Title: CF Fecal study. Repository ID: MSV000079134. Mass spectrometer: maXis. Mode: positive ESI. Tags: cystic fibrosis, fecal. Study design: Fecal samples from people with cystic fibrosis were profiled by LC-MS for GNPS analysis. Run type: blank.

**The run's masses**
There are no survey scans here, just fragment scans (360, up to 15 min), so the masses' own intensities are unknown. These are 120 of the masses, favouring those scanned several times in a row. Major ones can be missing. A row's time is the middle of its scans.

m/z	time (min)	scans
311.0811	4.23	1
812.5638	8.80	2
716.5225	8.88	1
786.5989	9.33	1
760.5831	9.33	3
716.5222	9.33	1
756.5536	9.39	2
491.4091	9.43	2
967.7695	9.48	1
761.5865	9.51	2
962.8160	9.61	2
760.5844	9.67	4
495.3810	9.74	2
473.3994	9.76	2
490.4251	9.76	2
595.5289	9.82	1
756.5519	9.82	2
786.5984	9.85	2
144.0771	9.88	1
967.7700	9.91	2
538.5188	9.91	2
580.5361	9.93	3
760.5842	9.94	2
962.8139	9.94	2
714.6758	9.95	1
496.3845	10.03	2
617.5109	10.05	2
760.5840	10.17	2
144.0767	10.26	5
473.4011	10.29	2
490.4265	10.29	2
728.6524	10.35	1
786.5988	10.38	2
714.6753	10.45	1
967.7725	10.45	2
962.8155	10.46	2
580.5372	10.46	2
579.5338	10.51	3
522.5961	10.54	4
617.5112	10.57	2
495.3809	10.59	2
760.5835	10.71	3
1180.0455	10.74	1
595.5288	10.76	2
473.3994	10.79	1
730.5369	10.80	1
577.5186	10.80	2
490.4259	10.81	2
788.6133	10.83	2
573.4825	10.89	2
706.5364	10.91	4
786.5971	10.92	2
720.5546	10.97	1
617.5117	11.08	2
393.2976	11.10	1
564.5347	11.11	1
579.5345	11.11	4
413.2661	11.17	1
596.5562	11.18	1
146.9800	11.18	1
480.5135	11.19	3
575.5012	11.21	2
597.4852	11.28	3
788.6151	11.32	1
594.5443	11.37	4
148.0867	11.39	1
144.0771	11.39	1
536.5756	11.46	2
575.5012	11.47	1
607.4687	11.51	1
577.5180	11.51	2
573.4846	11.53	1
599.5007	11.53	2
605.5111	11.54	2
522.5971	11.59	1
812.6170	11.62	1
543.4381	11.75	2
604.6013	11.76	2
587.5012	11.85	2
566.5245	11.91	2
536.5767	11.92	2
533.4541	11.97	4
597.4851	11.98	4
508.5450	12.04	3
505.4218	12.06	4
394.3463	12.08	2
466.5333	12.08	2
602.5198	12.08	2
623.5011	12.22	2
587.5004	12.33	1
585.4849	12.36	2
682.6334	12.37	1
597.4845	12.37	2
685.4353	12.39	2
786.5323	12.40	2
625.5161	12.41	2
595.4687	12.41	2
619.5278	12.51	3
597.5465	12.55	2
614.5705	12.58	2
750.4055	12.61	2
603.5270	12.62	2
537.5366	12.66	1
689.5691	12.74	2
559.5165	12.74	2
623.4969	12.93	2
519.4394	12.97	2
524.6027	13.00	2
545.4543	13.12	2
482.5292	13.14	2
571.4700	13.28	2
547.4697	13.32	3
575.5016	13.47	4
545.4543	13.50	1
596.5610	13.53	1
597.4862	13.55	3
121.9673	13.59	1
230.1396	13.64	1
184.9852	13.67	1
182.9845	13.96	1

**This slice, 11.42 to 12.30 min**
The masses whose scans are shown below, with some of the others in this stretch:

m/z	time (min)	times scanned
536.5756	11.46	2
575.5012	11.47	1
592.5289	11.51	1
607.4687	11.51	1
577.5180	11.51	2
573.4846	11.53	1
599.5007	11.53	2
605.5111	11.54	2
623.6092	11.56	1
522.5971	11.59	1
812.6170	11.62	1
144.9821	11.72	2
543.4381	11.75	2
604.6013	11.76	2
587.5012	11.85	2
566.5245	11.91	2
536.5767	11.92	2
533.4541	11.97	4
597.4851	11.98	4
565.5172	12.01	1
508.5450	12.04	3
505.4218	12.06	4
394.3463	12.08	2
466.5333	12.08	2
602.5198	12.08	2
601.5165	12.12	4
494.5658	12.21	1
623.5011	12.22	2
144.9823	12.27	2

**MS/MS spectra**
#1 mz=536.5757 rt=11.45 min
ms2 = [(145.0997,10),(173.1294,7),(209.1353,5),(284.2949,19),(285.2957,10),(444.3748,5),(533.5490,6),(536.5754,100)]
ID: Best ion formula, uncertain: C36H74NO+.

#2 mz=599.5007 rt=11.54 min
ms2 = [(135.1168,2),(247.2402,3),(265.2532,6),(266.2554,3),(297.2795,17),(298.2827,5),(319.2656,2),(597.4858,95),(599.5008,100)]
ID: Likely formula C37H68O4 ([M+Na]+, ion C37H68NaO4+).

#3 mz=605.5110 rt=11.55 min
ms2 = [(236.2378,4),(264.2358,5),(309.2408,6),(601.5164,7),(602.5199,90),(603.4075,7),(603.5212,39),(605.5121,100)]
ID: Likely inorganic or metal-containing ion. (p = 0.80)

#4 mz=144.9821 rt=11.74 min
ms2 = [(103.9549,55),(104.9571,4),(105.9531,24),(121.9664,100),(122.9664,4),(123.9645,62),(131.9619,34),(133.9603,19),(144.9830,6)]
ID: Likely inorganic or metal-containing ion. (p = 0.80)

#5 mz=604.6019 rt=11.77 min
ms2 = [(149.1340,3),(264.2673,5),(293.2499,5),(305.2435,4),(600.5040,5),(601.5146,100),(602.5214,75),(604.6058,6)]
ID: Likely inorganic or metal-containing ion. This scan alone may not settle the call. (p = 0.78)

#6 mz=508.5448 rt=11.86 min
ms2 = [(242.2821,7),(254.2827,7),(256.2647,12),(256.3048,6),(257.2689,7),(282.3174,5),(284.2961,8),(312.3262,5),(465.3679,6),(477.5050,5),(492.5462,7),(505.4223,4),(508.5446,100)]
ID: [M+H]+ of C34H69NO; a weak lead is N-hexadecyloctadecanamide, CCCCCCCCCCCCCCCCCC(=O)NCCCCCCCCCCCCCCCC or something close to it.

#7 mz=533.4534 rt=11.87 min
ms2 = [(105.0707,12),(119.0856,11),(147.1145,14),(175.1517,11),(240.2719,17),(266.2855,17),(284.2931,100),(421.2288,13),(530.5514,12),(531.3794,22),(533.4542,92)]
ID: Best ion formula, uncertain: C32H62NaO4+. This ion alone may not settle the call. Much of the strong signal is not assigned to this ion.

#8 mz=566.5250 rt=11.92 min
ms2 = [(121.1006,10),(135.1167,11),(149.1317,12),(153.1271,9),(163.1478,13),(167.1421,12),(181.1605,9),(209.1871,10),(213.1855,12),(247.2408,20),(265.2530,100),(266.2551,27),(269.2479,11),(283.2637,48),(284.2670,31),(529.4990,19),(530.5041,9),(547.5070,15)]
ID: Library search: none. No confident formula. Low-mass fragments fit 163.1478 C12H19+, 149.1317 C11H17+, 135.1167 C10H15+, 121.1006 C9H13+.

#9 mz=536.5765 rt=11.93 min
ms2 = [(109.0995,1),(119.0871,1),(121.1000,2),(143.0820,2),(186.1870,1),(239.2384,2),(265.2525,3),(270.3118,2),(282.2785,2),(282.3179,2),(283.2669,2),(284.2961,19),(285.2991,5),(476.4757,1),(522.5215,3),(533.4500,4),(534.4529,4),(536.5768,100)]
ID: [M+H]+ of C36H73NO; a weak lead is N-octadecyloctadecanamide, CCCCCCCCCCCCCCCCCCNC(=O)CCCCCCCCCCCCCCCCC or something close to it. (p = 0.68).
Peak assignments: 536.5768: precursor | 284.2961: C18H38NO+ | 282.2785: C18H36NO+ | 265.2525: C18H33O+

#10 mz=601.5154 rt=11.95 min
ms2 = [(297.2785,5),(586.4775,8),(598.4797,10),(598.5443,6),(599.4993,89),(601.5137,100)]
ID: Best ion formula, uncertain: C37H70NaO4+.

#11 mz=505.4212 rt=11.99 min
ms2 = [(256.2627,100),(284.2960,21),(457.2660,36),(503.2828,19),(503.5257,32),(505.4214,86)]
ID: Best ion formula, uncertain: C27H57N2O6+. (p = 0.52).
Peak assignments: 505.4214: precursor | 284.2960: C18H38NO+ | 256.2627: C16H34NO+
Candidates for C27H56N2O6 [M+H]+, with the chance of each: CCCCCCN(CCCCCC)CCOCCOCCOCCOCCNC(=O)OC(C)(C)C (0.11) | something else (0.89)

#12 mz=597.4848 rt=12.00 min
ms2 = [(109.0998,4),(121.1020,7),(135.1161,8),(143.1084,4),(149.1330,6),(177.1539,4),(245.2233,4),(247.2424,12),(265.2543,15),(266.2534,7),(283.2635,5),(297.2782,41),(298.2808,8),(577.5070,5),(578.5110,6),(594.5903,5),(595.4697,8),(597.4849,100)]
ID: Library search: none. No confident formula. Low-mass fragments fit 149.1330 C11H17+, 135.1161 C10H15+, 121.1020 C9H13+.

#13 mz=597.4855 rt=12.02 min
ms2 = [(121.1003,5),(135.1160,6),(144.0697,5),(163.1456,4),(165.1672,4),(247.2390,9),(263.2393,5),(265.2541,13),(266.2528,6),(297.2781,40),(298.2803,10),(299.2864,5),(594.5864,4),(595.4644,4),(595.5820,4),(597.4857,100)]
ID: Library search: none. No confident formula. Low-mass fragments fit 135.1160 C10H15+, 121.1003 C9H13+.

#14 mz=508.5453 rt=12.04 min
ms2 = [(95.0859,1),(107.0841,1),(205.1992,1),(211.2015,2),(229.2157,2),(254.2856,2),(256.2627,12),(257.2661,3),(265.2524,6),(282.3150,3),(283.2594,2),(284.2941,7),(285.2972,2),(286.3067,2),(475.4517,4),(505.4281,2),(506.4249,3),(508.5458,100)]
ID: Likely formula C34H69NO ([M+H]+, ion C34H70NO+). (p = 0.73).
Peak assignments: 508.5458: precursor | 284.2941: C18H38NO+ | 282.3150: C19H40N+ | 265.2524: C18H33O+ | 256.2627: C16H34NO+ | 254.2856: C17H36N+ | 95.0859: C7H11+
Candidates for C34H69NO [M+H]+, with the chance of each: N-octadecylhexadecanamide, CCCCCCCCCCCCCCCCCCNC(=O)CCCCCCCCCCCCCCC (0.45) | N-hexadecyloctadecanamide, CCCCCCCCCCCCCCCCCC(=O)NCCCCCCCCCCCCCCCC (0.05) | something else (0.50)

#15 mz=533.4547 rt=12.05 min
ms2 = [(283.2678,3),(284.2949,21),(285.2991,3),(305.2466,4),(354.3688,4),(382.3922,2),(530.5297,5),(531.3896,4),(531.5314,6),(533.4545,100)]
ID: Best ion formula, uncertain: C32H62NaO4+. This ion alone may not settle the call.

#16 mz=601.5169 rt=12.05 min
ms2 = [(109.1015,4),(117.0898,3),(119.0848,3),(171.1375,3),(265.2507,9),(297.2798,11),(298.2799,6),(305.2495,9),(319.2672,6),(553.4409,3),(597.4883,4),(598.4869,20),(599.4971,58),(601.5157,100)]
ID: Best ion formula, uncertain: C37H70NaO4+.

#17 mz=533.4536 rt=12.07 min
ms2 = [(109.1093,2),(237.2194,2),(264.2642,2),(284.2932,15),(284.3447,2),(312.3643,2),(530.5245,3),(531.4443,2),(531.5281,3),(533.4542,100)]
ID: Best ion formula, uncertain: C32H62NaO4+. This ion alone may not settle the call.

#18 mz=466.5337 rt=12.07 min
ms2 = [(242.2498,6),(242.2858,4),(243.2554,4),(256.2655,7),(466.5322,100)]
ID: Best ion formula, uncertain: C32H68N+.

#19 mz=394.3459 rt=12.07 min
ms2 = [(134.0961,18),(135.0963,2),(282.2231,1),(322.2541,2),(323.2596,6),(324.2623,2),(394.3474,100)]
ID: Likely DODPA, CC(C)(C)CC(C)(C)c1ccc(Nc2ccc(C(C)(C)CC(C)(C)C)cc2)cc1 (C28H43N, [M+H]+). (p = 0.71).
Peak assignments: 394.3474: precursor | 323.2596: C23H33N+• | 322.2541: C23H32N+ from *C(C)(C)c1ccc(Nc2ccc(C(C)(C)CC(C)(C)C)cc2)cc1 | 282.2231: C20H28N+ from *c1ccc(Nc2ccc(C(C)(C)CC(C)(C)C)cc2)cc1 | 134.0961: C9H12N+
Candidates for C28H43N [M+H]+, with the chance of each: DODPA, CC(C)(C)CC(C)(C)c1ccc(Nc2ccc(C(C)(C)CC(C)(C)C)cc2)cc1 (0.71) | CCCCCC(C)(C)c1ccc(Nc2ccc(C(C)(C)CCCCC)cc2)cc1 (0.12) | CCC(C)(C)C(C)(C)c1ccc(Nc2ccc(C(C)(C)C(C)(C)CC)cc2)cc1 (0.04) | something else (0.13)

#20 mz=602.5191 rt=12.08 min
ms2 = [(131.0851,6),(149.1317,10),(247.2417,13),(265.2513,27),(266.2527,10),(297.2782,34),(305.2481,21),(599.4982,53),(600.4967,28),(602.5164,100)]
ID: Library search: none. No confident formula. Low-mass fragments fit 149.1317 C11H17+, 131.0851 C10H11+.

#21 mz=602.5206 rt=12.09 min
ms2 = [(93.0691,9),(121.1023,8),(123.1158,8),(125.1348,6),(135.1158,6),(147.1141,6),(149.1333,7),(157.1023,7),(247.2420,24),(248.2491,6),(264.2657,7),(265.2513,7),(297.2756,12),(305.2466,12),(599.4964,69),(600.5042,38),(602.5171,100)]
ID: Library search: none. No confident formula. Low-mass fragments fit 149.1333 C11H17+, 93.0691 C7H9+.

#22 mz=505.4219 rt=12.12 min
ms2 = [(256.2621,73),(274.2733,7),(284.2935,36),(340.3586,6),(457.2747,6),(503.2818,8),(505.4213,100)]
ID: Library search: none. Candidate ion formulas, none certain: C27H57N2O6+ 0.15.

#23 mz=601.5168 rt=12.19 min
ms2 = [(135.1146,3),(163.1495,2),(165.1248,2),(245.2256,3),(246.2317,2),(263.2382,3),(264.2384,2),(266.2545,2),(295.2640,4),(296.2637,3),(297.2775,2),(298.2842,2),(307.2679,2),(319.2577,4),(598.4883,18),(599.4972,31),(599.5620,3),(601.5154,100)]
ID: Composition C37H70NaO4+; not identified further. This ion alone may not settle the call.

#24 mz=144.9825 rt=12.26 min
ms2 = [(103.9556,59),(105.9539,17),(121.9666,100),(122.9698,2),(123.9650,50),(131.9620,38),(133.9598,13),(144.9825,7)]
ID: Likely inorganic or metal-containing ion. (p = 0.80)

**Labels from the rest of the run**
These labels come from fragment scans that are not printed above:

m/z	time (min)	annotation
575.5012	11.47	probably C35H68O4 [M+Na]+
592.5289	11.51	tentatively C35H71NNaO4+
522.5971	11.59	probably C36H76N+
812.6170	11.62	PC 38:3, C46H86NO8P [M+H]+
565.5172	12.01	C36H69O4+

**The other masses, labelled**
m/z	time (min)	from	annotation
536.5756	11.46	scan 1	tentatively C36H74NO+
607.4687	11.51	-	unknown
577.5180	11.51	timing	probably [M+H]+ of the molecule that gives 599.5007 (C37H68O4)
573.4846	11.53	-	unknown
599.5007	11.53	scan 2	probably C37H68O4 [M+Na]+
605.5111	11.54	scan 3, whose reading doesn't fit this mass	unknown
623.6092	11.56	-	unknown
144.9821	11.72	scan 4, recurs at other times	probably an inorganic or metal-containing ion (perhaps background, or a peak's tail)
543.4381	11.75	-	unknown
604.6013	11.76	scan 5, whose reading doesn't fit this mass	unknown
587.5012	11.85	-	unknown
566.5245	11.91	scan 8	unknown
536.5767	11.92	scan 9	tentatively N-octadecyloctadecanamide or an isomer, C36H73NO [M+H]+, usually a lab contaminant
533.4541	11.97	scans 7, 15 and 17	tentatively C32H62NaO4+ (the spectrum may be mixed)
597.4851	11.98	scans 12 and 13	unknown
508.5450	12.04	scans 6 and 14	tentatively N-hexadecyloctadecanamide or an isomer, C34H69NO [M+H]+
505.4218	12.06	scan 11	tentatively C27H57N2O6+
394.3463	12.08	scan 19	likely DODPA, C28H43N [M+H]+, usually a lab contaminant
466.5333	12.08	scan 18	tentatively C32H68N+
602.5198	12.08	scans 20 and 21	unknown
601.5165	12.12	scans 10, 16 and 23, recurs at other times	tentatively C37H70NaO4+ (perhaps background, or a peak's tail)
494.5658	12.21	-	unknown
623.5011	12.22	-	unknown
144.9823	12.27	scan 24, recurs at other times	probably an inorganic or metal-containing ion (perhaps background, or a peak's tail)

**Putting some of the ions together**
- At 11.53 min, 2 masses probably come from one molecule, C37H68O4: 599.5007 [M+Na]+ and 577.5180 [M+H]+.